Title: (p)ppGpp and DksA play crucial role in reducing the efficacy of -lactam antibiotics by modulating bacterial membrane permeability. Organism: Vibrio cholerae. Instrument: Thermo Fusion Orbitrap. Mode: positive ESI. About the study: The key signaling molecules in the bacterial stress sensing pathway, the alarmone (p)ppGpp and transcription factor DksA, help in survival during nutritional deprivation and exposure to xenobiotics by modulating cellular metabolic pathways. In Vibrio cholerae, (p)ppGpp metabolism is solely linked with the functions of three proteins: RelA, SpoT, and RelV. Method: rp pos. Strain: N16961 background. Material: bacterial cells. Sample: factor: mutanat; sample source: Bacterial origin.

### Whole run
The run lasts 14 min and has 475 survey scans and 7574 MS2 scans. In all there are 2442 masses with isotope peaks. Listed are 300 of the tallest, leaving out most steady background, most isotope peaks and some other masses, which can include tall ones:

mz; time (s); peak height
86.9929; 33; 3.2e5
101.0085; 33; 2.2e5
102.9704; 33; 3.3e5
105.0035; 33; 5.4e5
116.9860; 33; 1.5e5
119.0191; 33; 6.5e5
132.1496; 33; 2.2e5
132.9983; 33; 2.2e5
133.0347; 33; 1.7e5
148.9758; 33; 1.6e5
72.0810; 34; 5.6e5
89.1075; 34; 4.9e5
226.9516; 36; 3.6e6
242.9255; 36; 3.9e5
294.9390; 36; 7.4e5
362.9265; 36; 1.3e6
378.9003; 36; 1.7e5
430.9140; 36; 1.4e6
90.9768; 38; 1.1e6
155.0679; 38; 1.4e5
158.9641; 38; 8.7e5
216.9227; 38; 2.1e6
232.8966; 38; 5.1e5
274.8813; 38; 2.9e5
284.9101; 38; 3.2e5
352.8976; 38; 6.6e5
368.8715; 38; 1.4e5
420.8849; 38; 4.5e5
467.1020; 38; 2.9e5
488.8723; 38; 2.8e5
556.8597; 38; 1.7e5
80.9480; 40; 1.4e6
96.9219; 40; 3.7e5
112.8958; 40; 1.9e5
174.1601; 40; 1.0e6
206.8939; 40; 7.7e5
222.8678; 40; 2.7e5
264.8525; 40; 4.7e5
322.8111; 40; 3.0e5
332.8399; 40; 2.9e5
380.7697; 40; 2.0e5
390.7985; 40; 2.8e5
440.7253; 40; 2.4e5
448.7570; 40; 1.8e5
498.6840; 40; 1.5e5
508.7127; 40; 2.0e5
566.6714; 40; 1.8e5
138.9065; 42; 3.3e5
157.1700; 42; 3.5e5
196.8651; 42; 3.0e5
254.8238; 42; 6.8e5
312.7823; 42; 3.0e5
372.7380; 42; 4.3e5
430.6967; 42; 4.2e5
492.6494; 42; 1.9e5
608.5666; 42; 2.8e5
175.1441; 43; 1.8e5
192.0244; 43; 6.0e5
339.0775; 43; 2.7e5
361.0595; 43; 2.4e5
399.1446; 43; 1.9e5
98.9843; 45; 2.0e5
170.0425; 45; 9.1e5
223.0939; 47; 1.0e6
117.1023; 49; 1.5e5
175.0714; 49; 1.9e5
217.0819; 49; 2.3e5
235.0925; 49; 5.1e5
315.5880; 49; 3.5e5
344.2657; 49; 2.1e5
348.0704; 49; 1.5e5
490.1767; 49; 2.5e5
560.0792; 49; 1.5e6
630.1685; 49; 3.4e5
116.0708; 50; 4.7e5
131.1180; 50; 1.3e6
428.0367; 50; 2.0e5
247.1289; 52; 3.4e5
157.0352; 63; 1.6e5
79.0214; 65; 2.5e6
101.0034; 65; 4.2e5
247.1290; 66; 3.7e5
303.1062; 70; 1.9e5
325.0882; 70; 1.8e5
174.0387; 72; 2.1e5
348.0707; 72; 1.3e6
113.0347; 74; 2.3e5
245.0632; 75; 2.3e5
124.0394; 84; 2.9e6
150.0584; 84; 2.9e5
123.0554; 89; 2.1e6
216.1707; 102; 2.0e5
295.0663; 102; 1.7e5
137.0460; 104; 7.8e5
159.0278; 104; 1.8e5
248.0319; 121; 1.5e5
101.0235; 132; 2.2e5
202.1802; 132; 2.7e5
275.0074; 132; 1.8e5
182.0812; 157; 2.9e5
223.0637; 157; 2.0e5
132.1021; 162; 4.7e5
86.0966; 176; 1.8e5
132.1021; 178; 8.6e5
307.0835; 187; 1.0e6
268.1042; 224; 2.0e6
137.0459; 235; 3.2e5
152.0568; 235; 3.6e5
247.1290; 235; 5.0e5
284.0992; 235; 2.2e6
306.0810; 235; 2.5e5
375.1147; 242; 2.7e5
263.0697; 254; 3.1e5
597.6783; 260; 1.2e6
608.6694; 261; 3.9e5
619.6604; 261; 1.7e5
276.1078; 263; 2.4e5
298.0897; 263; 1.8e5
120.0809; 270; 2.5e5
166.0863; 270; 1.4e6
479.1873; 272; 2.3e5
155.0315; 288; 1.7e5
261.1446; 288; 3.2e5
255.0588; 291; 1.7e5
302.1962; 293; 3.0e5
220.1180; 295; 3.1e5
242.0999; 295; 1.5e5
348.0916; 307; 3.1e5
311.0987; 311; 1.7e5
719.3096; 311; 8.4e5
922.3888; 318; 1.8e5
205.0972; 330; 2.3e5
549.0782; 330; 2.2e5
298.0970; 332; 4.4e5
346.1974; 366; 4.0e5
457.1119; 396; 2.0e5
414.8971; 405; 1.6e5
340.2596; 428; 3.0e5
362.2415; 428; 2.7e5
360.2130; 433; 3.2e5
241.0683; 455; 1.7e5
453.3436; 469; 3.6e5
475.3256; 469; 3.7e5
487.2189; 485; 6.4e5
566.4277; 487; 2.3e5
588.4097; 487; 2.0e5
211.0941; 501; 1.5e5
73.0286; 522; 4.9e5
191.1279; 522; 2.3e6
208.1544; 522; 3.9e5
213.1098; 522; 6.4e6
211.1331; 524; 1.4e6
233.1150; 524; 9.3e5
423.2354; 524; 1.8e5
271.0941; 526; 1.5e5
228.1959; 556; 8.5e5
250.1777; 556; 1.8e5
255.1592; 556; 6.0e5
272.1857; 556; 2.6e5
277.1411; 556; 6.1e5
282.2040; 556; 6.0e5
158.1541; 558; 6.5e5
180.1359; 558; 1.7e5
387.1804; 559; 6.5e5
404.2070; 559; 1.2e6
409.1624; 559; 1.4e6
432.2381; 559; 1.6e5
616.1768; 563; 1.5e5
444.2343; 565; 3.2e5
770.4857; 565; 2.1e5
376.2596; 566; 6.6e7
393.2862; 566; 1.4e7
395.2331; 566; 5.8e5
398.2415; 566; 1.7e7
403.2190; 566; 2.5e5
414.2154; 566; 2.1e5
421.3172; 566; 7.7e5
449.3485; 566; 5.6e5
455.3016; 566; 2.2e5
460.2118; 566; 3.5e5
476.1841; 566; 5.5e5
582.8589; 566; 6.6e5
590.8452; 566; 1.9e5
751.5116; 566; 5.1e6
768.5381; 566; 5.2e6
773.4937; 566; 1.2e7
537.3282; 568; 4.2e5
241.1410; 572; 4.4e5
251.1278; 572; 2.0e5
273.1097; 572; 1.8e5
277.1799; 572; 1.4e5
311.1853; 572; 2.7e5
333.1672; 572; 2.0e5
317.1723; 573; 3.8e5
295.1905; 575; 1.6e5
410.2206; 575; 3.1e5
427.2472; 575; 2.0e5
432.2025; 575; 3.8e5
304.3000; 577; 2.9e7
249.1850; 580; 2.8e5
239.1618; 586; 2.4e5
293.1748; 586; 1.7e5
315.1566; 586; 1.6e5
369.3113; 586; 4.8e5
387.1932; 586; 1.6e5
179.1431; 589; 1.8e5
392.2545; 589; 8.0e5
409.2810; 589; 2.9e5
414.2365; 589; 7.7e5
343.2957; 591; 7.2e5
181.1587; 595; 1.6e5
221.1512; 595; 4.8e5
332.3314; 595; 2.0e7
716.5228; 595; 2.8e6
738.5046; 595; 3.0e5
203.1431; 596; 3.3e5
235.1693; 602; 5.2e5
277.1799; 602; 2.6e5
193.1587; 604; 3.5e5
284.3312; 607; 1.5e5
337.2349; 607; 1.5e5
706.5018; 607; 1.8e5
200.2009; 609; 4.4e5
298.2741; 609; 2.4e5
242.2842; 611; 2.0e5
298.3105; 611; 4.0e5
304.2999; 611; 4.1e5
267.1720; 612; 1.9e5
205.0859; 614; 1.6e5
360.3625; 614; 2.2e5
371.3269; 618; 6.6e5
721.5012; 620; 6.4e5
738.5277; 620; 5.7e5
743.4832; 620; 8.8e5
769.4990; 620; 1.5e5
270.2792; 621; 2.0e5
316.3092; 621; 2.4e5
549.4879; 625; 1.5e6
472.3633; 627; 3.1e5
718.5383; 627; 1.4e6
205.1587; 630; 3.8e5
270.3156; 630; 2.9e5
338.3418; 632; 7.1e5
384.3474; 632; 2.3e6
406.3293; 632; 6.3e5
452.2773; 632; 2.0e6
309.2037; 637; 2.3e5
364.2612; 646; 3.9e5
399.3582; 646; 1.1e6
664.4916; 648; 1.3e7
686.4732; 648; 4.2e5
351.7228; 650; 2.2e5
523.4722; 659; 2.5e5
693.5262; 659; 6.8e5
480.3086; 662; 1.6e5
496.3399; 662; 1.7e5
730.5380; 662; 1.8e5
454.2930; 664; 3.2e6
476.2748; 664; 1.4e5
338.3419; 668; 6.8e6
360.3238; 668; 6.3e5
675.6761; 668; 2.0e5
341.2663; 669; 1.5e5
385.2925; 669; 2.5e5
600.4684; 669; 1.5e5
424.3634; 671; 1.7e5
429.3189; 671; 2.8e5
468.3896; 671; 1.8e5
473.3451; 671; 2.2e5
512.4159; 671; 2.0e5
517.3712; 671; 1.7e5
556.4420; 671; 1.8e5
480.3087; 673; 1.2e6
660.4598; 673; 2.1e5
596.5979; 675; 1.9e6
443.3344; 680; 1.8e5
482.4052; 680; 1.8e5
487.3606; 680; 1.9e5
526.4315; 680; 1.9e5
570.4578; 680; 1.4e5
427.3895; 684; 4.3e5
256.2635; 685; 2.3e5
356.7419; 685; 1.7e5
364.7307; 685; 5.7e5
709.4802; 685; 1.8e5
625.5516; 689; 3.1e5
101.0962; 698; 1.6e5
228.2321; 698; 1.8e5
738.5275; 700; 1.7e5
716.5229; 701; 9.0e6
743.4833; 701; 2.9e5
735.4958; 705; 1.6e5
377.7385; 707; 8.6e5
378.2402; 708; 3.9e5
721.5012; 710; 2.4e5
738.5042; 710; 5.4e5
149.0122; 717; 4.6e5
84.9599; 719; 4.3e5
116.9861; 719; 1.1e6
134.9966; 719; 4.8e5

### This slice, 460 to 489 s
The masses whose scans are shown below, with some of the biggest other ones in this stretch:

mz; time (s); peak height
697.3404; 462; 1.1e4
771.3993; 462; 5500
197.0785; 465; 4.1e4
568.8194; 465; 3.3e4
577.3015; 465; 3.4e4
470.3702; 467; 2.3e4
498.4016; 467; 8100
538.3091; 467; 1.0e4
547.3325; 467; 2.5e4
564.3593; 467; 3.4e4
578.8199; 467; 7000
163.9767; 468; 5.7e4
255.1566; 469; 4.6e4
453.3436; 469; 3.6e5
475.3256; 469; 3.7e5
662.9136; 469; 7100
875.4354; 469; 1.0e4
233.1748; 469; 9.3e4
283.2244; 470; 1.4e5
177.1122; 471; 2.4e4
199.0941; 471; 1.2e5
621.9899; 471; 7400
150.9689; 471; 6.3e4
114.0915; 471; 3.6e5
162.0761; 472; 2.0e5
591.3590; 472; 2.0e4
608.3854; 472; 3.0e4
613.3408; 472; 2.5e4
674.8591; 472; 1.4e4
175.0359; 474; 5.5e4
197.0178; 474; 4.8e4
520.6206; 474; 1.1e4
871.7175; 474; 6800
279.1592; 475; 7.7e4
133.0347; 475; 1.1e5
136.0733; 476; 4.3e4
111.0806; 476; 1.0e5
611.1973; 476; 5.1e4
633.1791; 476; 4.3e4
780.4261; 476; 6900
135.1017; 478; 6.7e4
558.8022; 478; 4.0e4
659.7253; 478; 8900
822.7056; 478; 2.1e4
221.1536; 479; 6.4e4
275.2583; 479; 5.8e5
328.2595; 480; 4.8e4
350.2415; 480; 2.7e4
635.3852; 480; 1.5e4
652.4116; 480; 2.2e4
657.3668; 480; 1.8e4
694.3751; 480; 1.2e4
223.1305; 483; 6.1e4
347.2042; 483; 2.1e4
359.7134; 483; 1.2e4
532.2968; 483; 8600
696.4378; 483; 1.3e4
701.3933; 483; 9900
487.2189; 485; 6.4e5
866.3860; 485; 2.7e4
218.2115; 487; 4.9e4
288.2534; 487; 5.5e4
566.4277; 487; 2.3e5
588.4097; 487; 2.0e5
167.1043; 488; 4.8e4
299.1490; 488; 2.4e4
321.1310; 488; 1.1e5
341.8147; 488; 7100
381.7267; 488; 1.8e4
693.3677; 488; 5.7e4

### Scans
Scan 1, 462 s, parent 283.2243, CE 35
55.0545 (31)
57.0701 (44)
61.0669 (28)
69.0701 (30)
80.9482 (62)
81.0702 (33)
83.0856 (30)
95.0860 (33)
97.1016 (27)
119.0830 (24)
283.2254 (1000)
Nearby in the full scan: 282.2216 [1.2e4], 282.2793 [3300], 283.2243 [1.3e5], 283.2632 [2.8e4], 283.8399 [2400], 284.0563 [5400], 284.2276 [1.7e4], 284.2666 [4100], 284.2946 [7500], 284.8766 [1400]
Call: Likely formula C15H32O3 ([M+Na]+, ion C15H32NaO3+). Class: Organooxygen compounds. Another ion of the same compound would help confirm this.
Assigned peaks:
  55.0545 = C4H7+
  57.0701 = C4H9+
  69.0701 = C5H9+
  81.0702 = C6H9+
  83.0856 = C6H11+
  95.0860 = C7H11+
  97.1016 = C7H13+
  283.2254 = C15H32NaO3+ precursor

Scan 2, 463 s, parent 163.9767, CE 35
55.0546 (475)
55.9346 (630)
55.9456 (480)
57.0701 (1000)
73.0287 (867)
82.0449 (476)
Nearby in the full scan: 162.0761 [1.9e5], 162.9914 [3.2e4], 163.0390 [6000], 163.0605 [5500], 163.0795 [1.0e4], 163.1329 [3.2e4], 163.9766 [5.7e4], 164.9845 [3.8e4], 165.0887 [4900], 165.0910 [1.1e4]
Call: Reads as inorganic or metal-containing ion. This scan alone may not settle the call.

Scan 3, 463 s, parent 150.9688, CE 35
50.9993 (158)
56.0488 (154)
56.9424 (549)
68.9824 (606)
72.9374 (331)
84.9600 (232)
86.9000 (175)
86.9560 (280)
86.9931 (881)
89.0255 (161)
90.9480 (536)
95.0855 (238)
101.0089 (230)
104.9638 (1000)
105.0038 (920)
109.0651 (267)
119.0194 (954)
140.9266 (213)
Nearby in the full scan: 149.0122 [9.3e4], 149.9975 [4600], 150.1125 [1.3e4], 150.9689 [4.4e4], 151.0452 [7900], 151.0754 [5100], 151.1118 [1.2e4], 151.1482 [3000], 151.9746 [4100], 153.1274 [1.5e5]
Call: Probably not a sample metabolite as such: iron adduct ion, FeC2H7O4+.

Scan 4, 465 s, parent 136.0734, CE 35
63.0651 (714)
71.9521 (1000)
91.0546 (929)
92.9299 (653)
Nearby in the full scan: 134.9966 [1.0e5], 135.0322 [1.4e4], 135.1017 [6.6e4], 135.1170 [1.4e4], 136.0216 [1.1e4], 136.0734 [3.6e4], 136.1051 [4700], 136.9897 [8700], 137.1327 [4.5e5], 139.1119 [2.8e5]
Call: Ion formula C6H11NNaO+; adduct and structure open. Another ion of the same compound would help confirm this.

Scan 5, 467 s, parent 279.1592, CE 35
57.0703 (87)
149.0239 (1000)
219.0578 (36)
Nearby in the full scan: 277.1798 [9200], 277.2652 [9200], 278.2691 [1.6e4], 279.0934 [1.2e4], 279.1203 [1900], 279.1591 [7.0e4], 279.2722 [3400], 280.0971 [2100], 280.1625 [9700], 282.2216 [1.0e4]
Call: Likely Dibutyl phthalate, CCCCOC(=O)c1ccccc1C(=O)OCCCC or a close isomer (C16H22O4, [M+H]+). Class: Benzene and substituted derivatives.
Assigned peaks:
  57.0703 = C4H9+
  149.0239 = C8H5O3+

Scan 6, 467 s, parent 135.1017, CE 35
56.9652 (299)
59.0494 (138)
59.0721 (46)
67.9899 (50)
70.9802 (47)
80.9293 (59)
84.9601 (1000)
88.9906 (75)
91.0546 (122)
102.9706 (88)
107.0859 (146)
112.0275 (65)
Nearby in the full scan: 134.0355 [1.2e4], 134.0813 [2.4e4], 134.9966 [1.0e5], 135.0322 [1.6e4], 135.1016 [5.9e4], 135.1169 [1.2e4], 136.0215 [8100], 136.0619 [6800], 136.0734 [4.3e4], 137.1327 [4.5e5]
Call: Ion formula probably C6H15O3+. Much of the strong signal is not assigned to this ion. The spectrum may be mixed.

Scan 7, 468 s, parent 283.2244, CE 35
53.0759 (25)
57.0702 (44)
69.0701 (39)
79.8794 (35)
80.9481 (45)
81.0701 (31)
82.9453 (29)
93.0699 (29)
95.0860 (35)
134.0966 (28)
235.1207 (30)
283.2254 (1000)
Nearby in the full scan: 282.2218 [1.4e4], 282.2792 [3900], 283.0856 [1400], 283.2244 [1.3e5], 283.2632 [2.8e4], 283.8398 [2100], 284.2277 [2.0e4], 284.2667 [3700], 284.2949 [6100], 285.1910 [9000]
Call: Ion formula C15H32NaO3+; adduct and structure open. Another ion of the same compound would help confirm this.

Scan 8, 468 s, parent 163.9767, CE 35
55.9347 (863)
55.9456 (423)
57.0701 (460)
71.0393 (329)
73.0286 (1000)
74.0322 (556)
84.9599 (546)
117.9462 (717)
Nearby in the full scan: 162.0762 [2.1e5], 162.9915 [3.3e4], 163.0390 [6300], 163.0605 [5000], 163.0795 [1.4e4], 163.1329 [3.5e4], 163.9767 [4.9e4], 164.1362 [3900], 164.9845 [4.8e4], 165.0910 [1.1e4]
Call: Probably not a sample metabolite as such: iron adduct ion, FeC3H8O4+. This scan alone may not settle the call.

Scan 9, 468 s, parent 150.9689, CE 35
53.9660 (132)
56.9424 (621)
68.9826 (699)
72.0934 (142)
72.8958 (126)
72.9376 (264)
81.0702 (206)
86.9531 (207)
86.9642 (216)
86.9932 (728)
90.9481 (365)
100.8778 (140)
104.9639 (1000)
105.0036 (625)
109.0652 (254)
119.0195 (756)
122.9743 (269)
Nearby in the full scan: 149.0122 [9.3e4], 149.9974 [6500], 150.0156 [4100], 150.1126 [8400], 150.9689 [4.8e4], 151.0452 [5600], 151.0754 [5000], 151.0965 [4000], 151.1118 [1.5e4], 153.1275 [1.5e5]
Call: Probably not a sample metabolite as such: iron adduct ion, FeC2H7O4+.

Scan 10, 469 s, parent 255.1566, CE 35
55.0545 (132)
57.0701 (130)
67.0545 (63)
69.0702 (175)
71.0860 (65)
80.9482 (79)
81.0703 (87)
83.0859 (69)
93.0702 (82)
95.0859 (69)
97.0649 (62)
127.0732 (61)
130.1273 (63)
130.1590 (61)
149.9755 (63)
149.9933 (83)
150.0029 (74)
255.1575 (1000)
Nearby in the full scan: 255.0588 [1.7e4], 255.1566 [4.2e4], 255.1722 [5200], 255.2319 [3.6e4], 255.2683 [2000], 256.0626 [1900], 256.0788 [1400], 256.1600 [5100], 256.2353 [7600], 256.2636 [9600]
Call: Ion formula C12H24NaO4+; adduct and structure open. Another ion of the same compound would help confirm this.
Assigned peaks:
  55.0545 = C4H7+
  57.0701 = C4H9+
  67.0545 = C5H7+
  69.0702 = C5H9+
  71.0860 = C5H11+
  81.0703 = C6H9+
  83.0859 = C6H11+
  93.0702 = C7H9+
  95.0859 = C7H11+
  97.0649 = C6H9O+
  127.0732 = C5H12NaO2+
  255.1575 = C12H24NaO4+ precursor

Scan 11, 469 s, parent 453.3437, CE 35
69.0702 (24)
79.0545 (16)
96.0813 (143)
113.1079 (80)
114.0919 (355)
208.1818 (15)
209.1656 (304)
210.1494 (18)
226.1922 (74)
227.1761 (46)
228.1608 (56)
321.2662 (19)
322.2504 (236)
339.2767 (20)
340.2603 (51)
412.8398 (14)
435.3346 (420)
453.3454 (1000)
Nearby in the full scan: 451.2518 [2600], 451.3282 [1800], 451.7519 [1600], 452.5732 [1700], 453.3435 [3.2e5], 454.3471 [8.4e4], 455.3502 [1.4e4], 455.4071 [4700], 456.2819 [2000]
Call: Ion formula C24H45N4O4+; adduct and structure open.
Assigned peaks:
  69.0702 = C5H9+
  96.0813 = C6H10N+
  113.1079 = C6H13N2+
  114.0919 = C6H12NO+
  209.1656 = C12H21N2O+
  210.1494 = C12H20NO2+
  226.1922 = C12H24N3O+
  227.1761 = C12H23N2O2+
  228.1608 = C12H22NO3+
  321.2662 = C18H33N4O+
  322.2504 = C18H32N3O2+
  339.2767 = C18H35N4O2+
  340.2603 = C18H34N3O3+
  435.3346 = C24H43N4O3+ (loss of H2O)
  453.3454 = C24H45N4O4+ precursor

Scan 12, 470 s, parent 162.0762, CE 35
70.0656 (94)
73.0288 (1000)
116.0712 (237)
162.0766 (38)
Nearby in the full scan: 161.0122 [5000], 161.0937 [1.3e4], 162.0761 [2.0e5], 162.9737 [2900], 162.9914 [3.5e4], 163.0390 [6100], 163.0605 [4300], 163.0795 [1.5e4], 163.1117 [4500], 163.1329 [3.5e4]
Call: Ion formula C6H12NO4+; adduct and structure open.
Assigned peaks:
  70.0656 = C4H8N+ (loss of C2H4O4)
  73.0288 = C3H5O2+ (loss of C3H7NO2)
  116.0712 = C5H10NO2+ (loss of CH2O2)
  162.0766 = C6H12NO4+ precursor

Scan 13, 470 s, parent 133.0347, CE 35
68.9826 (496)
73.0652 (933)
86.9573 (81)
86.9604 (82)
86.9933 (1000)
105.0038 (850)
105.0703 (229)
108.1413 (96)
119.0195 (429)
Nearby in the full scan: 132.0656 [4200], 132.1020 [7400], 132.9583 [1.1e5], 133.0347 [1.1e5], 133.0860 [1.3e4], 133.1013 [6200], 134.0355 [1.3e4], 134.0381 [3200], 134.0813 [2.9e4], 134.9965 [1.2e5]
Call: Probably not a sample metabolite as such: magnesium adduct ion, MgC3H9O4+. The spectrum may be mixed.

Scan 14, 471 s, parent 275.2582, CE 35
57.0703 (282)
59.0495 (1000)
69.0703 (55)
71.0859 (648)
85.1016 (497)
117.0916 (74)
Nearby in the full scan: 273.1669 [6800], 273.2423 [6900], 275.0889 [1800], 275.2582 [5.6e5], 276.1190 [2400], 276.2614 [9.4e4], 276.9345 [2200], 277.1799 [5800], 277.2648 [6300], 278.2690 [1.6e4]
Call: Likely formula C16H34O3 ([M+H]+, ion C16H35O3+).
Possible structures for C16H34O3 [M+H]+ (probability):
  1-(1-decoxypropan-2-yloxy)propan-2-ol, CCCCCCCCCCOCC(C)OCC(C)O: 0.11
  CC(C)CCCC(C)CCOCC(C)OCC(C)O (in silico): 0.08
  not listed: 0.81
Assigned peaks:
  57.0703 = C4H9+
  59.0495 = C3H7O+
  69.0703 = C5H9+
  71.0859 = C5H11+
  85.1016 = C6H13+
  117.0916 = C6H13O2+

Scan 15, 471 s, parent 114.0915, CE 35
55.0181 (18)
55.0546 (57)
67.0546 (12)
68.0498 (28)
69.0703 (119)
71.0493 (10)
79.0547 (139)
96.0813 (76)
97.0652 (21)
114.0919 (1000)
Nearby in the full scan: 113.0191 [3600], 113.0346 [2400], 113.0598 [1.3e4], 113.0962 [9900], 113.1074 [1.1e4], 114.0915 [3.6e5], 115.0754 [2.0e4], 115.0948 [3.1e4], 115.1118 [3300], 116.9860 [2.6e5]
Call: Ion formula C6H12NO+; adduct and structure open.
Assigned peaks:
  55.0181 = C3H3O+ (loss of C3H9N)
  55.0546 = C4H7+ (loss of C2H5NO)
  67.0546 = C5H7+ (loss of CH5NO)
  68.0498 = C4H6N+ (loss of C2H6O)
  69.0703 = C5H9+ (loss of CH3NO)
  71.0493 = C4H7O+ (loss of C2H5N)
  79.0547 = C6H7+ (loss of H2O + NH3)
  96.0813 = C6H10N+ (loss of H2O)
  97.0652 = C6H9O+ (loss of NH3)
  114.0919 = C6H12NO+ precursor

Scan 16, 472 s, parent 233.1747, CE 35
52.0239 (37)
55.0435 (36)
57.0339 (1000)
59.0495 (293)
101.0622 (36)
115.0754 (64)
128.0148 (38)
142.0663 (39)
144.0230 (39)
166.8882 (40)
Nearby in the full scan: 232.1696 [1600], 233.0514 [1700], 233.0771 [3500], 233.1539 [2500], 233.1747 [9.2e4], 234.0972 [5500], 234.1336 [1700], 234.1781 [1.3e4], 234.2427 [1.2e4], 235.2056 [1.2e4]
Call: Ion formula C12H25O4+; adduct and structure open.
Possible structures (probability):
  C=CCOCC(C)OCC(C)OCC(C)O as [M+H]+: 0.05
  Tetrapropylene glycol, CC(O)COC(C)COC(C)COC(C)CO as [M+H-H2O]+: 0.05
  not listed: 0.90
Assigned peaks:
  57.0339 = C3H5O+
  59.0495 = C3H7O+
  115.0754 = C6H11O2+

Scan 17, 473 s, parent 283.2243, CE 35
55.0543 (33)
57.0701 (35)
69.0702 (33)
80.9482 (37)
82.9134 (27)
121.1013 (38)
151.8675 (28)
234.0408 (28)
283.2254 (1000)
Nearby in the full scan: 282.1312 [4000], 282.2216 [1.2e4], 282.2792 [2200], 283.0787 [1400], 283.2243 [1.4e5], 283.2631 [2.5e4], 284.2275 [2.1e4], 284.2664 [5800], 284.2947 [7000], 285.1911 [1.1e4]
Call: Likely formula C15H32O3 ([M+Na]+, ion C15H32NaO3+). Another ion of the same compound would help confirm this.
Assigned peaks:
  55.0543 = C4H7+
  57.0701 = C4H9+
  69.0702 = C5H9+
  121.1013 = C9H13+
  283.2254 = C15H32NaO3+ precursor

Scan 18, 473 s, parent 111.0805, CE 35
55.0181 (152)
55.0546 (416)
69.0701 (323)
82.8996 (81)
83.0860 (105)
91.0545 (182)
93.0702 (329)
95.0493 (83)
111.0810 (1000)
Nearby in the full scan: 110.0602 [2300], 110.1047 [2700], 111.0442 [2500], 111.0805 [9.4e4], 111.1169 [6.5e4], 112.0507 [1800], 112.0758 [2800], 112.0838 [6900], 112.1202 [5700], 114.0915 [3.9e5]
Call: Ion formula C7H11O+; adduct and structure open. May be an in-source fragment.
Assigned peaks:
  55.0181 = C3H3O+ (loss of C4H8)
  55.0546 = C4H7+ (loss of C3H4O)
  69.0701 = C5H9+ (loss of C2H2O)
  83.0860 = C6H11+ (loss of CO)
  93.0702 = C7H9+ (loss of H2O)
  95.0493 = C6H7O+ (loss of CH4)
  111.0810 = C7H11O+ precursor

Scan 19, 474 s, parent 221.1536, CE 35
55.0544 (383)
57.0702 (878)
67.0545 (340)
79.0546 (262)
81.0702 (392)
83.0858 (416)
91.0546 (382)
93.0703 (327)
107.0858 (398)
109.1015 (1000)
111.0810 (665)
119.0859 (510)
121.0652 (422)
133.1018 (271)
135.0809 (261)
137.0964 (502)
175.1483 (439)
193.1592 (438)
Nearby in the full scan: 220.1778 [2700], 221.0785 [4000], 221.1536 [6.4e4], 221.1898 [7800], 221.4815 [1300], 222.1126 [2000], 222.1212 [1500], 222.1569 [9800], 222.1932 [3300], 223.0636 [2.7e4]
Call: Ion formula C14H21O2+; adduct and structure open.
Assigned peaks:
  55.0544 = C4H7+
  57.0702 = C4H9+
  67.0545 = C5H7+
  79.0546 = C6H7+
  81.0702 = C6H9+
  83.0858 = C6H11+
  91.0546 = C7H7+
  93.0703 = C7H9+
  107.0858 = C8H11+
  109.1015 = C8H13+
  111.0810 = C7H11O+
  119.0859 = C9H11+
  121.0652 = C8H9O+
  133.1018 = C10H13+ (loss of C4H8O2)
  135.0809 = C9H11O+ (loss of C5H10O)
  137.0964 = C9H13O+ (loss of C5H8O)
  175.1483 = C13H19+ (loss of CH2O2)
  193.1592 = C13H21O+ (loss of CO)

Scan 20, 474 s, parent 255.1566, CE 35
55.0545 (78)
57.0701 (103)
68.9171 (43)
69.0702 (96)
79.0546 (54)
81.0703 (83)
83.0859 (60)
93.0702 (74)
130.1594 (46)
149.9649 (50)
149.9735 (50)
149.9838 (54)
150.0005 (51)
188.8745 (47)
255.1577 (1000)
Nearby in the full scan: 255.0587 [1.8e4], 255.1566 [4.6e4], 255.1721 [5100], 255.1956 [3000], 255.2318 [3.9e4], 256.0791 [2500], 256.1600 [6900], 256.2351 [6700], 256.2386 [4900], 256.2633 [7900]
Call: Ion formula C12H24NaO4+; adduct and structure open. Another ion of the same compound would help confirm this.
Assigned peaks:
  55.0545 = C4H7+
  57.0701 = C4H9+
  69.0702 = C5H9+
  79.0546 = C6H7+
  81.0703 = C6H9+
  83.0859 = C6H11+
  93.0702 = C7H9+
  255.1577 = C12H24NaO4+ precursor

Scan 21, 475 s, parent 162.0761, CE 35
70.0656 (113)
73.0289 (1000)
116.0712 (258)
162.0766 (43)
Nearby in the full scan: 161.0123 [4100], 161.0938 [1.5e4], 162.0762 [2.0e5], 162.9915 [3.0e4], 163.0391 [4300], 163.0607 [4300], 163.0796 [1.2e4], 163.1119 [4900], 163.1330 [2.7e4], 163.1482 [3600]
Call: Ion formula C6H12NO4+; adduct and structure open.
Assigned peaks:
  70.0656 = C4H8N+ (loss of C2H4O4)
  73.0289 = C3H5O2+ (loss of C3H7NO2)
  116.0712 = C5H10NO2+ (loss of CH2O2)
  162.0766 = C6H12NO4+ precursor

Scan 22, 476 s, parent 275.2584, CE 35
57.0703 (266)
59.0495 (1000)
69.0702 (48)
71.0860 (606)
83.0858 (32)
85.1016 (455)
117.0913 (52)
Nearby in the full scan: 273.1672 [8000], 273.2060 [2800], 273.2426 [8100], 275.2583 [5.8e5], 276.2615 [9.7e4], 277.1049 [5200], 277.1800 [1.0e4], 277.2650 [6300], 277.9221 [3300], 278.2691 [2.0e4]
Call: Likely formula C16H34O3 ([M+H]+, ion C16H35O3+).
Possible structures for C16H34O3 [M+H]+ (probability):
  1-(1-decoxypropan-2-yloxy)propan-2-ol, CCCCCCCCCCOCC(C)OCC(C)O: 0.11
  CC(C)CCCC(C)CCOCC(C)OCC(C)O (in silico): 0.08
  not listed: 0.81
Assigned peaks:
  57.0703 = C4H9+
  59.0495 = C3H7O+
  69.0702 = C5H9+
  71.0860 = C5H11+
  85.1016 = C6H13+
  117.0913 = C6H13O2+

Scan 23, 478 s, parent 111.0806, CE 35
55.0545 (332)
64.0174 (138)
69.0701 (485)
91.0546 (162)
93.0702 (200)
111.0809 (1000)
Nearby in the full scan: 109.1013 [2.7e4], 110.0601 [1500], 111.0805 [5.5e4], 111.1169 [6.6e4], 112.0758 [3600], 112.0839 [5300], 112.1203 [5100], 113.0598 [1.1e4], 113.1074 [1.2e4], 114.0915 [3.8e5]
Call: Ion formula C7H11O+; adduct and structure open. May be an in-source fragment.
Assigned peaks:
  55.0545 = C4H7+ (loss of C3H4O)
  69.0701 = C5H9+ (loss of C2H2O)
  93.0702 = C7H9+ (loss of H2O)
  111.0809 = C7H11O+ precursor

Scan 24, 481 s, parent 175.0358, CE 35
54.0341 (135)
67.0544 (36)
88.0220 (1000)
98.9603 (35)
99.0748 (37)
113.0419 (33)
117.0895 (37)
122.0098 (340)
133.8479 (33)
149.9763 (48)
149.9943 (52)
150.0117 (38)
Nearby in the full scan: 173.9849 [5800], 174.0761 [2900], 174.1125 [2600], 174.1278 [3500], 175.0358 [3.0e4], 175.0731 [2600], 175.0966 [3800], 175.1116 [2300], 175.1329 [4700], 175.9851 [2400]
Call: Ion formula C6H11N2S2+; adduct and structure open.
Assigned peaks:
  54.0341 = C3H4N+
  88.0220 = C3H6NS+ (loss of C3H5NS)
  122.0098 = C3H8NS2+ (loss of C3H3N)

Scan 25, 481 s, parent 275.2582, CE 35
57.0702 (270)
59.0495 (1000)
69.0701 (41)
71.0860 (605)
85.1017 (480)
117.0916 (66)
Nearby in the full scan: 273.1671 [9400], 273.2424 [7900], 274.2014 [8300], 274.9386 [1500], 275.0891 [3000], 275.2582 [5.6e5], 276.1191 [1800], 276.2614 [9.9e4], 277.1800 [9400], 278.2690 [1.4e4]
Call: Likely formula C16H34O3 ([M+H]+, ion C16H35O3+).
Possible structures for C16H34O3 [M+H]+ (probability):
  1-(1-decoxypropan-2-yloxy)propan-2-ol, CCCCCCCCCCOCC(C)OCC(C)O: 0.11
  CC(C)CCCC(C)CCOCC(C)OCC(C)O (in silico): 0.08
  not listed: 0.81
Assigned peaks:
  57.0702 = C4H9+
  59.0495 = C3H7O+
  69.0701 = C5H9+
  71.0860 = C5H11+
  85.1017 = C6H13+
  117.0916 = C6H13O2+

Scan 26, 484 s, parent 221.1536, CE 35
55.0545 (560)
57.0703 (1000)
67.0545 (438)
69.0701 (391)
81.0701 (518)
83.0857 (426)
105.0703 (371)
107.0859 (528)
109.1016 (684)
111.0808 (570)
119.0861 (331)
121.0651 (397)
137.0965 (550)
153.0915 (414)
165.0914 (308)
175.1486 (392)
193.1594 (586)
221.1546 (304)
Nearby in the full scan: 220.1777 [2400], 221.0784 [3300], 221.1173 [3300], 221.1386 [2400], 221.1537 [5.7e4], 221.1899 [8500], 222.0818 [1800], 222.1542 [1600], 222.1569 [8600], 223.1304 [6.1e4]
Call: Ion formula C14H21O2+; adduct and structure open.
Assigned peaks:
  55.0545 = C4H7+
  57.0703 = C4H9+
  67.0545 = C5H7+
  69.0701 = C5H9+
  81.0701 = C6H9+
  83.0857 = C6H11+
  105.0703 = C8H9+
  107.0859 = C8H11+
  109.1016 = C8H13+
  111.0808 = C7H11O+
  119.0861 = C9H11+
  121.0651 = C8H9O+
  137.0965 = C9H13O+ (loss of C5H8O)
  153.0915 = C9H13O2+ (loss of C5H8)
  165.0914 = C10H13O2+ (loss of C4H8)
  175.1486 = C13H19+ (loss of CH2O2)
  193.1594 = C13H21O+ (loss of CO)
  221.1546 = C14H21O2+ precursor

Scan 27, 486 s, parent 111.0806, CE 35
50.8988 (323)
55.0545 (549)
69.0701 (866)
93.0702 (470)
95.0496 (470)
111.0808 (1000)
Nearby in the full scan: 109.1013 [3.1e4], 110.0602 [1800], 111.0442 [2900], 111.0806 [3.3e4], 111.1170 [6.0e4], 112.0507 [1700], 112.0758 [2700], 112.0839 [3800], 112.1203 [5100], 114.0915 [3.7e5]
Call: Likely formula C7H10O ([M+H]+, ion C7H11O+).
Assigned peaks:
  55.0545 = C4H7+ (loss of C3H4O)
  69.0701 = C5H9+ (loss of C2H2O)
  93.0702 = C7H9+ (loss of H2O)
  95.0496 = C6H7O+ (loss of CH4)
  111.0808 = C7H11O+ precursor

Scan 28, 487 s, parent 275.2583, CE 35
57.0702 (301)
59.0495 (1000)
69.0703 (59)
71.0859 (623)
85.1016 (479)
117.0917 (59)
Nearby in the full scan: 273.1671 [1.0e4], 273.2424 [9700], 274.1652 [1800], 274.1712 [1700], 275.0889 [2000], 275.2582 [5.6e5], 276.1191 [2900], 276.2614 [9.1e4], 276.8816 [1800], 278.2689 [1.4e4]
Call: Likely formula C16H34O3 ([M+H]+, ion C16H35O3+).
Possible structures for C16H34O3 [M+H]+ (probability):
  1-(1-decoxypropan-2-yloxy)propan-2-ol, CCCCCCCCCCOCC(C)OCC(C)O: 0.11
  CC(C)CCCC(C)CCOCC(C)OCC(C)O (in silico): 0.08
  not listed: 0.81
Assigned peaks:
  57.0702 = C4H9+
  59.0495 = C3H7O+
  69.0703 = C5H9+
  71.0859 = C5H11+
  85.1016 = C6H13+
  117.0917 = C6H13O2+

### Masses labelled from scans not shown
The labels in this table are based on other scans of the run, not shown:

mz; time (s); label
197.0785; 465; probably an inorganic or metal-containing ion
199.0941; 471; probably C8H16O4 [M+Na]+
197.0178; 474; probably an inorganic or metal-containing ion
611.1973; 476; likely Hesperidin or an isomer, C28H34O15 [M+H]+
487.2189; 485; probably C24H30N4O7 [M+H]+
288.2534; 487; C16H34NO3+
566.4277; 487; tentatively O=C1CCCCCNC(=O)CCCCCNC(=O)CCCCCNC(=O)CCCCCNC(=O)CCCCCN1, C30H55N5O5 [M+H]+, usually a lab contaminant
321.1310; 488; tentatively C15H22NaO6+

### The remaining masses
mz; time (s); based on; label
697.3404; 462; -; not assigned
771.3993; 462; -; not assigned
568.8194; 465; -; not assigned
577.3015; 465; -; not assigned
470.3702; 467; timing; probably [M+NH4]+ of the molecule that gives 453.3436 (C24H44N4O4)
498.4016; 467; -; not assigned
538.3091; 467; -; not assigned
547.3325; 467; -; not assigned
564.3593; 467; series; probably a PEG-type polymer or detergent, one of a series with steps of C2H4O
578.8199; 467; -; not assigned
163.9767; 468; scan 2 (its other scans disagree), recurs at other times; probably an inorganic or metal-containing ion (perhaps background, or a peak's tail)
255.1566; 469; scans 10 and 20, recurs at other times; probably C12H24NaO4+ (perhaps background, or a peak's tail)
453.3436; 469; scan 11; C24H45N4O4+, which with 475.3256 and 470.3702 fits [M+H]+ of C24H44N4O4
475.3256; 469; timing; probably [M+Na]+ of the molecule that gives 453.3436 (C24H44N4O4)
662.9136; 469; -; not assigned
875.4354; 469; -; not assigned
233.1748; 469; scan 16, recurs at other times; C12H25O4+ (perhaps background, or a peak's tail)
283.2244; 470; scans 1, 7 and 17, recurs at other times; probably C15H32O3 [M+Na]+ (perhaps background, or a peak's tail)
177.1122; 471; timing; probably [M+H]+ of the molecule that gives 199.0941 (C8H16O4)
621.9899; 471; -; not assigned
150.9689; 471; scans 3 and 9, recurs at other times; probably an iron adduct ion (perhaps background, or a peak's tail)
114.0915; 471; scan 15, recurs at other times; C6H12NO+ (perhaps background, or a peak's tail)
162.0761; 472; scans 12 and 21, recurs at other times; C6H12NO4+ (perhaps background, or a peak's tail)
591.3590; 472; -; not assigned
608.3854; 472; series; probably a PEG-type polymer or detergent, one of a series with steps of C2H4O
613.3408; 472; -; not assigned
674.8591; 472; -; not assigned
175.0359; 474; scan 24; C6H11N2S2+
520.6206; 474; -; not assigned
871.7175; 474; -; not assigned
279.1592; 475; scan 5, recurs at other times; likely Dibutyl phthalate or an isomer, C16H22O4 [M+H]+, usually a lab contaminant (perhaps background, or a peak's tail)
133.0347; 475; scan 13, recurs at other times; probably a magnesium adduct ion (perhaps background, or a peak's tail)
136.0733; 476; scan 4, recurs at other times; probably C6H11NNaO+ (perhaps background, or a peak's tail)
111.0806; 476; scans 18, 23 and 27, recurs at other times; probably C7H10O [M+H]+ (perhaps background, or a peak's tail)
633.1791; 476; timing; probably [M+Na]+ of the molecule that gives 611.1973 (likely Hesperidin or an isomer)
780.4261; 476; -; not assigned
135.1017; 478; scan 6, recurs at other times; tentatively C6H15O3+ (the spectrum may be mixed) (perhaps background, or a peak's tail)
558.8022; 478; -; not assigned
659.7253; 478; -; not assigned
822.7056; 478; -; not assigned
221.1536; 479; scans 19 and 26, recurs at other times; C14H21O2+ (perhaps background, or a peak's tail)
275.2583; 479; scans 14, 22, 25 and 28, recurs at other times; probably C16H34O3 [M+H]+ (perhaps background, or a peak's tail)
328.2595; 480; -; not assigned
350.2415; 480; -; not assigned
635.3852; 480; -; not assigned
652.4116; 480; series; probably a PEG-type polymer or detergent, one of a series with steps of C2H4O
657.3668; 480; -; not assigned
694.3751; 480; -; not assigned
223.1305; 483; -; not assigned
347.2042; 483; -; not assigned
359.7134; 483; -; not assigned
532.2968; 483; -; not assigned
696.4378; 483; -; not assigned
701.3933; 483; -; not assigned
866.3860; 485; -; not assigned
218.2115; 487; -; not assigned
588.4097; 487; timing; probably [M+Na]+ of the molecule that gives 566.4277 (C30H55N5O5), usually a lab contaminant
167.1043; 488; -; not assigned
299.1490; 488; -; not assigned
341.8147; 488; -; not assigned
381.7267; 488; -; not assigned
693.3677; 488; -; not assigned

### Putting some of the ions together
- At 469 s, 3 masses probably come from one molecule, C24H44N4O4: 453.3436 [M+H]+, 475.3256 [M+Na]+ and 470.3702 [M+NH4]+.
- At 471 s, 2 masses probably come from one molecule, C8H16O4: 199.0941 [M+Na]+ and 177.1122 [M+H]+.
- At 476 s, 2 masses probably come from one molecule, likely Hesperidin or an isomer (C28H34O15): 611.1973 [M+H]+ and 633.1791 [M+Na]+.
- At 487 s, 2 masses probably come from one molecule, tentatively O=C1CCCCCNC(=O)CCCCCNC(=O)CCCCCNC(=O)CCCCCNC(=O)CCCCCN1 (C30H55N5O5), usually a lab contaminant: 566.4277 [M+H]+ and 588.4097 [M+Na]+.